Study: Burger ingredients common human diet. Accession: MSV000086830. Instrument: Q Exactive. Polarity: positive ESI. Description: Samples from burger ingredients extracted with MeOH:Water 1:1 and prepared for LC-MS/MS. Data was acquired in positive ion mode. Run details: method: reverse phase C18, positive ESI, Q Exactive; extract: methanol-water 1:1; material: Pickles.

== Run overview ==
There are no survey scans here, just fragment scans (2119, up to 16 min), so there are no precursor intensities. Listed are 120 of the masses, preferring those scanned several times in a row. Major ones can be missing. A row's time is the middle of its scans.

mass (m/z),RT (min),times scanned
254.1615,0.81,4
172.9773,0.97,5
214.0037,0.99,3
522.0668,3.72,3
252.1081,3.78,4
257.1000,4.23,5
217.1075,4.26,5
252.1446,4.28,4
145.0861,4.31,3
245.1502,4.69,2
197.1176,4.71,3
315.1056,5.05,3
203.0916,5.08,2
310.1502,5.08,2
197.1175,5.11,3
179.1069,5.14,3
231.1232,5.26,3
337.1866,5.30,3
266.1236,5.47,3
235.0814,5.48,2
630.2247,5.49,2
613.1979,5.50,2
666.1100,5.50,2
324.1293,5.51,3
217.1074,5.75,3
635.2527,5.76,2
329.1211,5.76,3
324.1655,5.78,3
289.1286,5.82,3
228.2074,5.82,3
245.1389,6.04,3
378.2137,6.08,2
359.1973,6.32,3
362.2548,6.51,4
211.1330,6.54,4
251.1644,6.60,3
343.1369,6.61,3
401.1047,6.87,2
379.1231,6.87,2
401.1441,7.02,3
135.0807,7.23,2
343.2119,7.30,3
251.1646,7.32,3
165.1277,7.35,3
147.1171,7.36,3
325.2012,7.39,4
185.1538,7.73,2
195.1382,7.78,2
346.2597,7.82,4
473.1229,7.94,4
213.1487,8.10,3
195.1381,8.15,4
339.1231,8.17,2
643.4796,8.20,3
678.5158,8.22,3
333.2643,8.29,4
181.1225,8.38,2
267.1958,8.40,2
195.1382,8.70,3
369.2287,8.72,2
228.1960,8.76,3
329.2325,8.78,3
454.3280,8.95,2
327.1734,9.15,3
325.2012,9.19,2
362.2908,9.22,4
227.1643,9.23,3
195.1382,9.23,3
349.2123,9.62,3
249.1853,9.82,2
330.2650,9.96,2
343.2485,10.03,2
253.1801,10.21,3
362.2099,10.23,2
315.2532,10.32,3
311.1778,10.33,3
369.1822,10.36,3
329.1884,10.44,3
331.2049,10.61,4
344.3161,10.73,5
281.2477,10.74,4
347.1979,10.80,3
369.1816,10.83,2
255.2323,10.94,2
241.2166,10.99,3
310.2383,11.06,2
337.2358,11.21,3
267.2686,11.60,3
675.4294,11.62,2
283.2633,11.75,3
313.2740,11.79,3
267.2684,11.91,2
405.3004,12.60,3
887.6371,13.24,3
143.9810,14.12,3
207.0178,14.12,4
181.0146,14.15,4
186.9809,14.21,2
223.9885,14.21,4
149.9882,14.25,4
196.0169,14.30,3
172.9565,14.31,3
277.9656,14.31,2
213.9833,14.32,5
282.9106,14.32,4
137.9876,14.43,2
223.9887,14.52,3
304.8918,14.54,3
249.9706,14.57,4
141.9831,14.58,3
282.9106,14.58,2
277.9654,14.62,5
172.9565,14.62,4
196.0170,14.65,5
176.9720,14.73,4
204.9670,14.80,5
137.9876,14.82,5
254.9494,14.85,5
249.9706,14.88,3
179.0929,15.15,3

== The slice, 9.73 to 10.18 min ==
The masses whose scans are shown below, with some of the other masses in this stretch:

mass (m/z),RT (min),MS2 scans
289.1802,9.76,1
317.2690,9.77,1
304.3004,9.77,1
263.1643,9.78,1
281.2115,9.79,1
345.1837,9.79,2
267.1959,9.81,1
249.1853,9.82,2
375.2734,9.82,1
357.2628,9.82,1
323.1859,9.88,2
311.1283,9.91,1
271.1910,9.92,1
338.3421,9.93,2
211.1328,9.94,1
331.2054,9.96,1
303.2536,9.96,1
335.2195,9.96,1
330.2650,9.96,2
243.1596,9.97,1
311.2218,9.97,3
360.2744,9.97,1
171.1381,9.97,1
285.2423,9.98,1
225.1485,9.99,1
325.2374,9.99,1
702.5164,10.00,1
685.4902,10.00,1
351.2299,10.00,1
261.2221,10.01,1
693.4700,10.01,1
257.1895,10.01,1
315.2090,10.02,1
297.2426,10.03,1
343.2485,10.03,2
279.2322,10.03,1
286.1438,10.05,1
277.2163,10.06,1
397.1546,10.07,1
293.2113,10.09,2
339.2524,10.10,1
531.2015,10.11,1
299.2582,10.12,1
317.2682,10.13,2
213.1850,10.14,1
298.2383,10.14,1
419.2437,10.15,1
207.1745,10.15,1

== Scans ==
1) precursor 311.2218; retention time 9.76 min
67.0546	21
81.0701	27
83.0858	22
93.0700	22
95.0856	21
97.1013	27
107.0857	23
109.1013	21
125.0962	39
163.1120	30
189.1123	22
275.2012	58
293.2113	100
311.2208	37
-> Ion formula C18H31O4+; adduct and structure open. Likely class: Fatty Acyls.
Annotated peaks:
  67.0546 C5H7+
  81.0701 C6H9+
  83.0858 C6H11+
  93.0700 C7H9+
  95.0856 C7H11+
  97.1013 C7H13+
  107.0857 C8H11+
  109.1013 C8H13+
  125.0962 C8H13O+ (C10H18O3 lost)
  163.1120 C11H15O+ (C7H16O3 lost)
  189.1123 C9H17O4+ (C9H14 lost)
  275.2012 C18H27O2+ (2 H2O lost)
  293.2113 C18H29O3+ (H2O lost)
  311.2208 precursor

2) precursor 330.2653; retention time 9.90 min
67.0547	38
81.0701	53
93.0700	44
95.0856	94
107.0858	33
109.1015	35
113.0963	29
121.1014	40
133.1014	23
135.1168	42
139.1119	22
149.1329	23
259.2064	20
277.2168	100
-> Ion C18H36NO4+, likely [M+NH4]+ of C18H32O4; structure open. Likely class: Fatty Acyls.
Annotated peaks:
  67.0547 C5H7+
  81.0701 C6H9+
  93.0700 C7H9+
  95.0856 C7H11+
  107.0858 C8H11+
  109.1015 C8H13+
  113.0963 C7H13O+
  139.1119 C9H15O+ (C9H21NO3 lost)
  149.1329 C11H17+
  259.2064 C18H27O+
  277.2168 C18H29O2+ (2 H2O + NH3 lost)

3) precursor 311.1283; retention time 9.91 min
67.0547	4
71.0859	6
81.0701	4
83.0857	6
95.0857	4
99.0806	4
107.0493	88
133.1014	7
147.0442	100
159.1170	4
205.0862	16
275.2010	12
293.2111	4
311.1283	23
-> Ion C19H19O4+, likely [M+H]+ of C19H18O4; structure open.
Candidates for C19H18O4 [M+H]+, with the chance of each:
  5-hydroxy-1,7-bis(4-hydroxyphenyl)hepta-4,6-dien-3-one, O=C(C=C(O)C=Cc1ccc(O)cc1)CCc1ccc(O)cc1, p=42%
  something else, p=58%
Annotated peaks:
  67.0547 C5H7+
  71.0859 C5H11+
  81.0701 C6H9+
  83.0857 C6H11+
  95.0857 C7H11+
  99.0806 C6H11O+
  107.0493 C7H7O+
  147.0442 C9H7O2+ (C10H12O2 lost)
  159.1170 C12H15+ (C7H4O4 lost)
  205.0862 C12H13O3+ (C7H6O lost)
  311.1283 precursor

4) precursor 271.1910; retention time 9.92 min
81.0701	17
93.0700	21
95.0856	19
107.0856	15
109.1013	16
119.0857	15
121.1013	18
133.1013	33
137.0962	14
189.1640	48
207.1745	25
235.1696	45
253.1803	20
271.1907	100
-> Ion C15H27O4+, likely [M+H]+ of C15H26O4; structure open. Likely class: Fatty Acyls.
Annotated peaks:
  81.0701 C6H9+ (C9H18O4 lost)
  93.0700 C7H9+ (C8H18O4 lost)
  95.0856 C7H11+ (C8H16O4 lost)
  107.0856 C8H11+ (C7H16O4 lost)
  109.1013 C8H13+ (C7H14O4 lost)
  119.0857 C9H11+
  137.0962 C9H13O+ (C6H14O3 lost)
  189.1640 C14H21+
  207.1745 C14H23O+ (CH2O2 + H2O lost)
  235.1696 C15H23O2+ (2 H2O lost)
  253.1803 C15H25O3+ (H2O lost)
  271.1907 precursor

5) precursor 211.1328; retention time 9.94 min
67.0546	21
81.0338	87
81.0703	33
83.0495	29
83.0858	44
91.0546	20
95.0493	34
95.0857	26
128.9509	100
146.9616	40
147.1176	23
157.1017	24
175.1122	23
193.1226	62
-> Ion C12H19O3+, likely [M+H]+ of C12H18O3; structure open.
Candidates for C12H18O3 [M+H]+, with the chance of each:
  2-furan-octanoic acid, O=C(O)CCCCCCCc1ccco1, p=38%
  something else, p=62%
Annotated peaks:
  67.0546 C5H7+ (C7H12O3 lost)
  81.0338 C5H5O+ (C7H14O2 lost)
  81.0703 C6H9+ (C6H10O3 lost)
  83.0495 C5H7O+ (C7H12O2 lost)
  83.0858 C6H11+ (C6H8O3 lost)
  91.0546 C7H7+ (C5H12O3 lost)
  95.0493 C6H7O+ (C6H12O2 lost)
  95.0857 C7H11+ (C5H8O3 lost)
  147.1176 C11H15+ (CH2O2 + H2O lost)
  157.1017 C12H13+ (3 H2O lost)
  175.1122 C12H15O+ (2 H2O lost)
  193.1226 C12H17O2+ (H2O lost)

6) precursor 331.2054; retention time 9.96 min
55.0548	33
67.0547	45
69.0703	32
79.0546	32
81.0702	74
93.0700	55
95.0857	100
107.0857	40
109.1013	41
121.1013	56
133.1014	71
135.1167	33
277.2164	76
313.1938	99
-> Precursor loses H2O to 313.1938. Fragments with one fitting formula: 109.1013 C8H13+, 107.0857 C8H11+, 95.0857 C7H11+, 93.0700 C7H9+, 81.0702 C6H9+, 79.0546 C6H7+, 69.0703 C5H9+, 67.0547 C5H7+, 55.0548 C4H7+. No formula scored well. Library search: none.

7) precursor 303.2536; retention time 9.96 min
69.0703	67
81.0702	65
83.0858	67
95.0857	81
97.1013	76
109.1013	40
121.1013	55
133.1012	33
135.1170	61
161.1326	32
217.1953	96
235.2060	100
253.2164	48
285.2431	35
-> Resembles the [M+H]+ spectrum of Nephrosteranic acid (CCCCCCCCCCCC1OC(=O)C(C)C1C(=O)O, m/z 299.2217); the precursor differs by +H4. So [M+H]+ of C17H34O4. The link is tentative.
Annotated peaks:
  69.0703 C5H9+
  81.0702 C6H9+
  83.0858 C6H11+
  95.0857 C7H11+
  97.1013 C7H13+
  109.1013 C8H13+
  161.1326 C12H17+
  217.1953 C16H25+
  235.2060 C16H27O+
  285.2431 C17H33O3+ (H2O lost)

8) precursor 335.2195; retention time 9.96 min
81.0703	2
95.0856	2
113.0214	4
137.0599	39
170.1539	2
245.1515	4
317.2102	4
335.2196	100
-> Elutes with scan 2, and the two masses fit one molecule, C18H32O4, as [M+NH4]+ there and [M+Na]+ here. So this ion is probably C18H32NaO4+.
Annotated peaks:
  81.0703 C6H9+
  95.0856 C7H11+
  113.0214 C3H6NaO3+
  137.0599 C8H9O2+
  245.1515 C14H22NaO2+ (C4H10O2 lost)
  317.2102 C18H30NaO3+ (H2O lost)
  335.2196 precursor

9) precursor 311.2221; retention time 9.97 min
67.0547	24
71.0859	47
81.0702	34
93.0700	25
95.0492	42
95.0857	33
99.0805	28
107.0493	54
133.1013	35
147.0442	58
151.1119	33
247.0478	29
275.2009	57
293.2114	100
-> Ion formula C18H31O4+; adduct and structure open.
Annotated peaks:
  67.0547 C5H7+
  71.0859 C5H11+
  81.0702 C6H9+
  93.0700 C7H9+
  95.0492 C6H7O+
  95.0857 C7H11+
  99.0805 C6H11O+
  107.0493 C7H7O+
  147.0442 C9H7O2+
  151.1119 C10H15O+ (C8H16O3 lost)
  275.2009 C18H27O2+ (2 H2O lost)
  293.2114 C18H29O3+ (H2O lost)

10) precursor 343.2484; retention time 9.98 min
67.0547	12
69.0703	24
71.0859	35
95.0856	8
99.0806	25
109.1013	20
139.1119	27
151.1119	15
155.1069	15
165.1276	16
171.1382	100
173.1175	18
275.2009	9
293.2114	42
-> A weak lead: FA 18:2;O3 methyl ester, C19H34O5, [M+H]+.
Annotated peaks:
  67.0547 C5H7+
  69.0703 C5H9+
  71.0859 C5H11+
  95.0856 C7H11+
  99.0806 C6H11O+
  109.1013 C8H13+
  139.1119 C9H15O+
  151.1119 C10H15O+ (C9H20O4 lost)
  155.1069 C9H15O2+ (C10H20O3 lost)
  165.1276 C11H17O+ (C8H18O4 lost)
  171.1382 C10H19O2+ (C9H16O3 lost)
  173.1175 C9H17O3+ (C10H18O2 lost)
  275.2009 C18H27O2+
  293.2114 C18H29O3+

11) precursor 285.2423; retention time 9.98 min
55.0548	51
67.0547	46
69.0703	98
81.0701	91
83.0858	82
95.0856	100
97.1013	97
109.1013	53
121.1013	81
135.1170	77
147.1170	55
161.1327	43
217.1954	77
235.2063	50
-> Comes out with scan 7, and the two masses fit one molecule, C17H34O4, as [M+H]+ there and [M+H-H2O]+ here. That would make the ion C17H33O3+.
Annotated peaks:
  55.0548 C4H7+
  67.0547 C5H7+
  69.0703 C5H9+
  81.0701 C6H9+
  83.0858 C6H11+
  95.0856 C7H11+ (C10H22O3 lost)
  97.1013 C7H13+ (C10H20O3 lost)
  109.1013 C8H13+ (C9H20O3 lost)
  147.1170 C11H15+
  217.1954 C16H25+
  235.2063 C16H27O+

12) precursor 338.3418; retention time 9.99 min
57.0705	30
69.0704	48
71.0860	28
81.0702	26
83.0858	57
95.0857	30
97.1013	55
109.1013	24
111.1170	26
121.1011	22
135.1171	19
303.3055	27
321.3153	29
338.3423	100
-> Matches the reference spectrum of FA 22:1 amide: C22H43NO, ion [M+H]+. (fatty acid amide).
Annotated peaks:
  57.0705 C4H9+
  69.0704 C5H9+
  71.0860 C5H11+
  81.0702 C6H9+
  83.0858 C6H11+
  95.0857 C7H11+
  97.1013 C7H13+
  109.1013 C8H13+
  111.1170 C8H15+
  303.3055 C22H39+ (H2O + NH3 lost)
  321.3153 C22H41O+ (NH3 lost)
  338.3423 precursor

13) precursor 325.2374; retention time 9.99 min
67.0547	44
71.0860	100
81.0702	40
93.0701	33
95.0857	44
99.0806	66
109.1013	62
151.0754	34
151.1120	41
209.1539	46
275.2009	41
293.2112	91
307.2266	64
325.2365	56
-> Appears at about the same time as scan 10, and together they fit one molecule, C19H34O5, as [M+H]+ there and [M+H-H2O]+ here. From this scan alone: A weak lead: FA 18:3;O2 methyl ester, C19H32O4, [M+H]+.
Annotated peaks:
  67.0547 C5H7+
  71.0860 C5H11+
  81.0702 C6H9+
  93.0701 C7H9+
  95.0857 C7H11+
  99.0806 C6H11O+
  109.1013 C8H13+
  151.0754 C9H11O2+ (C10H22O2 lost)
  151.1120 C10H15O+ (C9H18O3 lost)
  209.1539 C13H21O2+ (C6H12O2 lost)
  275.2009 C18H27O2+
  293.2112 C18H29O3+ (CH4O lost)
  307.2266 C19H31O3+ (H2O lost)
  325.2365 precursor

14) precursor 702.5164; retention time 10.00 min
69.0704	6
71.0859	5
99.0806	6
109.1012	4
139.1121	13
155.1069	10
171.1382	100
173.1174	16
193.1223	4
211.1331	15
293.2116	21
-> Appears at about the same time as scan 10, and the two masses fit one molecule, C19H34O5, as [M+H]+ there and [2M+NH4]+ here. A weak lead: FA 18:2;O3 methyl ester, C19H34O5, [2M+NH4]+. Another ion of the same compound would help confirm this.
Annotated peaks:
  69.0704 C5H9+
  71.0859 C5H11+
  99.0806 C6H11O+
  109.1012 C8H13+
  139.1121 C9H15O+
  155.1069 C9H15O2+
  171.1382 C10H19O2+
  173.1174 C9H17O3+
  193.1223 C12H17O2+
  211.1331 C12H19O3+
  293.2116 C18H29O3+

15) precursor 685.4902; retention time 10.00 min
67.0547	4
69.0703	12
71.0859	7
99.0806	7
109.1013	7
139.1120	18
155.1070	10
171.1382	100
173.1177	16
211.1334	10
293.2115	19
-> Appears at about the same time as scan 10, and the two masses fit one molecule, C19H34O5, as [M+H]+ there and [2M+H]+ here. So this ion is probably C38H69O10+.
Annotated peaks:
  67.0547 C5H7+
  69.0703 C5H9+
  71.0859 C5H11+
  99.0806 C6H11O+
  109.1013 C8H13+
  139.1120 C9H15O+
  155.1070 C9H15O2+
  171.1382 C10H19O2+
  173.1177 C9H17O3+
  211.1334 C12H19O3+
  293.2115 C18H29O3+

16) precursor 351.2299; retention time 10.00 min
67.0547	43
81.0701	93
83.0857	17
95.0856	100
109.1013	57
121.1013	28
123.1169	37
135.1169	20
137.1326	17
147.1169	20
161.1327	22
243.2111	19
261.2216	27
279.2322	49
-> Fragments with one fitting formula: 161.1327 C12H17+, 147.1169 C11H15+, 137.1326 C10H17+, 123.1169 C9H15+, 109.1013 C8H13+, 95.0856 C7H11+, 83.0857 C6H11+, 81.0701 C6H9+, 67.0547 C5H7+. Formula candidates: C17H36O5P+, score 0.14; C22H32NaO2+, score 0.11. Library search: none.

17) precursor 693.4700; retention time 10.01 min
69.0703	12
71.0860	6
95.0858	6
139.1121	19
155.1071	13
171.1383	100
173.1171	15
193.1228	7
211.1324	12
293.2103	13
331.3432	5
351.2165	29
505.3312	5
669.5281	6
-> Fragments with one fitting formula: 173.1171 C9H17O3+, 171.1383 C10H19O2+, 155.1071 C9H15O2+, 139.1121 C9H15O+, 95.0858 C7H11+, 71.0860 C5H11+, 69.0703 C5H9+. No formula scored well. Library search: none.

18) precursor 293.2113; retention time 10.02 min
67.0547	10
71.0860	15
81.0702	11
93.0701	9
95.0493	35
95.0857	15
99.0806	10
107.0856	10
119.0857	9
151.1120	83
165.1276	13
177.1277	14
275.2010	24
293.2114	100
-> Ion formula C18H29O3+; adduct and structure open. Possibly formed in the source.
Annotated peaks:
  67.0547 C5H7+
  71.0860 C5H11+
  81.0702 C6H9+
  93.0701 C7H9+
  95.0493 C6H7O+ (C12H22O2 lost)
  95.0857 C7H11+ (C11H18O3 lost)
  99.0806 C6H11O+ (C12H18O2 lost)
  107.0856 C8H11+ (C10H18O3 lost)
  119.0857 C9H11+ (C9H18O3 lost)
  151.1120 C10H15O+ (C8H14O2 lost)
  165.1276 C11H17O+ (C7H12O2 lost)
  177.1277 C12H17O+ (C6H12O2 lost)
  275.2010 C18H27O2+ (H2O lost)
  293.2114 precursor

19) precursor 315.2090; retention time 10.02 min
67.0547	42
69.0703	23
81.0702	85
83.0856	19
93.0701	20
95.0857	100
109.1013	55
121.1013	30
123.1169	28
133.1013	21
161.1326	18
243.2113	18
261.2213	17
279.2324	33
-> Precursor loses HCl to 279.2324. Fragments with one fitting formula: 161.1326 C12H17+, 123.1169 C9H15+, 109.1013 C8H13+, 95.0857 C7H11+, 93.0701 C7H9+, 83.0856 C6H11+, 81.0702 C6H9+, 69.0703 C5H9+, 67.0547 C5H7+. Formula candidates: C18H32ClO2+, score 0.08. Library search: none.

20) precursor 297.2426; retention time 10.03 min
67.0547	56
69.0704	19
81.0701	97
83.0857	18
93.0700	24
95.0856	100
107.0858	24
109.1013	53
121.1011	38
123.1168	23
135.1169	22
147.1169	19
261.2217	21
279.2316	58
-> A weak lead: FA 18:1;O2, C18H34O4, [M+H-H2O]+.
Annotated peaks:
  67.0547 C5H7+
  69.0704 C5H9+
  81.0701 C6H9+
  83.0857 C6H11+
  93.0700 C7H9+
  95.0856 C7H11+
  107.0858 C8H11+ (C10H22O3 lost)
  109.1013 C8H13+ (C10H20O3 lost)
  123.1168 C9H15+ (C9H18O3 lost)
  147.1169 C11H15+
  261.2217 C18H29O+ (2 H2O lost)
  279.2316 C18H31O2+ (H2O lost)

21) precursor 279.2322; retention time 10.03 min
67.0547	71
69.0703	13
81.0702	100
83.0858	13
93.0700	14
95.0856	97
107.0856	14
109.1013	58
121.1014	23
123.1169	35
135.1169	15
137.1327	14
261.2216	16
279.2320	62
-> Ion formula C18H31O2+; adduct and structure open. Likely class: Fatty Acyls.
Annotated peaks:
  67.0547 C5H7+
  69.0703 C5H9+
  81.0702 C6H9+ (C12H22O2 lost)
  83.0858 C6H11+ (C12H20O2 lost)
  93.0700 C7H9+ (C11H22O2 lost)
  95.0856 C7H11+ (C11H20O2 lost)
  107.0856 C8H11+ (C10H20O2 lost)
  109.1013 C8H13+ (C10H18O2 lost)
  123.1169 C9H15+ (C9H16O2 lost)
  137.1327 C10H17+ (C8H14O2 lost)
  261.2216 C18H29O+ (H2O lost)
  279.2320 precursor

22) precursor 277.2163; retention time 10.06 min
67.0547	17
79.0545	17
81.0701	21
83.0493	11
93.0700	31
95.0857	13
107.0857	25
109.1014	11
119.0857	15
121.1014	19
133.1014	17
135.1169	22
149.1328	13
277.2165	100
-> Ion formula C18H29O2+; adduct and structure open.
Annotated peaks:
  67.0547 C5H7+
  79.0545 C6H7+ (C12H22O2 lost)
  81.0701 C6H9+ (C12H20O2 lost)
  83.0493 C5H7O+ (C13H22O lost)
  93.0700 C7H9+ (C11H20O2 lost)
  95.0857 C7H11+ (C11H18O2 lost)
  107.0857 C8H11+ (C10H18O2 lost)
  109.1014 C8H13+ (C10H16O2 lost)
  119.0857 C9H11+ (C9H18O2 lost)
  149.1328 C11H17+ (C7H12O2 lost)
  277.2165 precursor

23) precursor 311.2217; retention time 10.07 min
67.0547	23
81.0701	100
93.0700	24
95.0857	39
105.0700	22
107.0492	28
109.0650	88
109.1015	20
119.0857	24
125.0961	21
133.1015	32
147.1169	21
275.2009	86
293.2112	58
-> Ion formula C18H31O4+; adduct and structure open.
Annotated peaks:
  67.0547 C5H7+
  81.0701 C6H9+
  93.0700 C7H9+
  95.0857 C7H11+
  105.0700 C8H9+
  107.0492 C7H7O+
  109.0650 C7H9O+
  109.1015 C8H13+
  119.0857 C9H11+ (C9H20O4 lost)
  125.0961 C8H13O+ (C10H18O3 lost)
  147.1169 C11H15+ (C7H16O4 lost)
  275.2009 C18H27O2+ (2 H2O lost)
  293.2112 C18H29O3+ (H2O lost)

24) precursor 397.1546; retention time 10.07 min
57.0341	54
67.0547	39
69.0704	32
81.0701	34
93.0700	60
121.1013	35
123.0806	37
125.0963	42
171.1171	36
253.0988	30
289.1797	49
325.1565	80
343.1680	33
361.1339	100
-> Precursor loses 2 H2O to 361.1339. Fragments with one fitting formula: 171.1171 C13H15+, 125.0963 C8H13O+, 123.0806 C8H11O+, 93.0700 C7H9+, 81.0701 C6H9+, 69.0704 C5H9+, 67.0547 C5H7+, 57.0341 C3H5O+. Formula candidates: C21H27NaO4P+, score 0.10. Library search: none.

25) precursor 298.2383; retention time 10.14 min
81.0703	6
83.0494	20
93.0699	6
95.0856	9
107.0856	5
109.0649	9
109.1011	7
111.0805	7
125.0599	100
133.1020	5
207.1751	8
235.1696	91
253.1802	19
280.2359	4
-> Best ion formula, uncertain: C17H32NO3+.
Annotated peaks:
  81.0703 C6H9+
  83.0494 C5H7O+
  93.0699 C7H9+
  95.0856 C7H11+
  107.0856 C8H11+ (C9H21NO3 lost)
  109.0649 C7H9O+ (C10H23NO2 lost)
  109.1011 C8H13+ (C9H19NO3 lost)
  111.0805 C7H11O+ (C10H21NO2 lost)
  125.0599 C7H9O2+ (C10H23NO lost)
  207.1751 C14H23O+ (C3H9NO2 lost)
  235.1696 C15H23O2+
  253.1802 C15H25O3+ (C2H7N lost)

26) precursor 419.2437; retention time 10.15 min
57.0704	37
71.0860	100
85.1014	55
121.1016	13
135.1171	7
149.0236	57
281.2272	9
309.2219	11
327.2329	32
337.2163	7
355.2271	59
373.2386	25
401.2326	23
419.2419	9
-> Ion formula C24H35O6+; adduct and structure open.
Annotated peaks:
  57.0704 C4H9+
  71.0860 C5H11+
  85.1014 C6H13+
  149.0236 C8H5O3+
  281.2272 C21H29+ (C3H6O6 lost)
  309.2219 C22H29O+ (C2H6O5 lost)
  327.2329 C22H31O2+ (C2H4O4 lost)
  337.2163 C23H29O2+
  355.2271 C23H31O3+ (CH2O2 + H2O lost)
  373.2386 C23H33O4+ (CH2O2 lost)
  401.2326 C24H33O5+ (H2O lost)
  419.2419 precursor

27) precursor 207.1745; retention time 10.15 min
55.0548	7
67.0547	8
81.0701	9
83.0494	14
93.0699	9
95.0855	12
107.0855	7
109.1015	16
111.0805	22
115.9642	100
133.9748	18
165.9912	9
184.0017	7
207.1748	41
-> Ion C14H23O+, likely [M+H]+ of C14H22O; structure open. Some main peaks are unassigned, so the spectrum may be mixed.

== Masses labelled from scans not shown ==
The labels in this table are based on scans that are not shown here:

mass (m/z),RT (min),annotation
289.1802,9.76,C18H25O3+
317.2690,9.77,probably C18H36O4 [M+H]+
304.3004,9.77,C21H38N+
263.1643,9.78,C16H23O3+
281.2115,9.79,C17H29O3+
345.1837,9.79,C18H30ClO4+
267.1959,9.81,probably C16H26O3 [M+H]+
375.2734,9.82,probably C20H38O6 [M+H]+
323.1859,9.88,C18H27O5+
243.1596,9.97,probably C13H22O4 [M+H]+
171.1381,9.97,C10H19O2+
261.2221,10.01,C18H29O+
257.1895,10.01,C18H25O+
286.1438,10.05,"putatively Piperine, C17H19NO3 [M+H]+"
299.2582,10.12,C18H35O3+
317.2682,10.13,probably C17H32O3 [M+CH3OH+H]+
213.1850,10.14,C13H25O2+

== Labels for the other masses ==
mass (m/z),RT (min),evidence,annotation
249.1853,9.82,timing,probably [M+H-H2O]+ of the molecule that gives 267.1959 (C16H26O3)
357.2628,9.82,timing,probably [M+H-H2O]+ of the molecule that gives 375.2734 (C20H38O6)
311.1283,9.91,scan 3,probably C19H18O4 [M+H]+
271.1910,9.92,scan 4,probably C15H26O4 [M+H]+
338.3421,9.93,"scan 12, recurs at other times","putatively FA 22:1 amide, C22H43NO [M+H]+, usually a lab contaminant (perhaps background, or a peak's tail)"
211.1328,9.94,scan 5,probably C12H18O3 [M+H]+
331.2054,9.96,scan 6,no label
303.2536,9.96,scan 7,probably C17H34O4 [M+H]+
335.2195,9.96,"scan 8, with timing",probably [M+Na]+ of the molecule that gives 330.2650 (C18H32O4)
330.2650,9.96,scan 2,probably C18H32O4 [M+NH4]+
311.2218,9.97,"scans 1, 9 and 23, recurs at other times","C18H31O4+ (perhaps background, or a peak's tail)"
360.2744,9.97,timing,probably [M+NH4]+ of the molecule that gives 343.2485 (tentatively FA 18:2;O3 methyl ester)
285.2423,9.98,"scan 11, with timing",probably [M+H-H2O]+ of the molecule that gives 303.2536 (C17H34O4)
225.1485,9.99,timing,probably [M+H-H2O]+ of the molecule that gives 243.1596 (C13H22O4)
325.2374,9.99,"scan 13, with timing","tentatively FA 18:3;O2 methyl ester, C19H32O4 [M+H]+, though it may just be [M+H-H2O]+ of the molecule that gives 343.2485 (tentatively FA 18:2;O3 methyl ester)"
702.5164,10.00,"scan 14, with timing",probably [2M+NH4]+ of the molecule that gives 343.2485 (tentatively FA 18:2;O3 methyl ester)
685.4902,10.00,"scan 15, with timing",probably [2M+H]+ of the molecule that gives 343.2485 (tentatively FA 18:2;O3 methyl ester)
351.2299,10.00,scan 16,no label
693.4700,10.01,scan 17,no label
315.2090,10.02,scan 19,no label
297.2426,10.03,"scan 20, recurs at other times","tentatively FA 18:1;O2, C18H34O4 [M+H-H2O]+ (perhaps background, or a peak's tail)"
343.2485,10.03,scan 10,"tentatively FA 18:2;O3 methyl ester, C19H34O5 [M+H]+"
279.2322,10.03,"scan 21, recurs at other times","C18H31O2+ (perhaps background, or a peak's tail)"
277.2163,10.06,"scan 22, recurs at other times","C18H29O2+ (perhaps background, or a peak's tail)"
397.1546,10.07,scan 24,no label
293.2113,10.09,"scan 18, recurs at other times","C18H29O3+ (perhaps background, or a peak's tail)"
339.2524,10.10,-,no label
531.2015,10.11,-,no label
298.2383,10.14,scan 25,tentatively C17H32NO3+
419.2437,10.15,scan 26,C24H35O6+
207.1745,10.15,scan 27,probably C14H22O [M+H]+ (the spectrum may be mixed)

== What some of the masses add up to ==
- At 9.81 min, 2 masses probably come from one molecule, C16H26O3: 267.1959 [M+H]+ and 249.1853 [M+H-H2O]+.
- At 9.82 min, 2 masses probably come from one molecule, C20H38O6: 375.2734 [M+H]+ and 357.2628 [M+H-H2O]+.
- At 9.96 min, 2 masses probably come from one molecule, C17H34O4: 303.2536 [M+H]+ and 285.2423 [M+H-H2O]+.
- At 9.96 min, 2 masses probably come from one molecule, C18H32O4: 330.2650 [M+NH4]+ and 335.2195 [M+Na]+.
- At 9.97 min, 2 masses probably come from one molecule, C13H22O4: 243.1596 [M+H]+ and 225.1485 [M+H-H2O]+.
- At 10.03 min, 4 masses probably come from one molecule, tentatively FA 18:2;O3 methyl ester (C19H34O5): 343.2485 [M+H]+, 360.2744 [M+NH4]+, 685.4902 [2M+H]+ and 702.5164 [2M+NH4]+.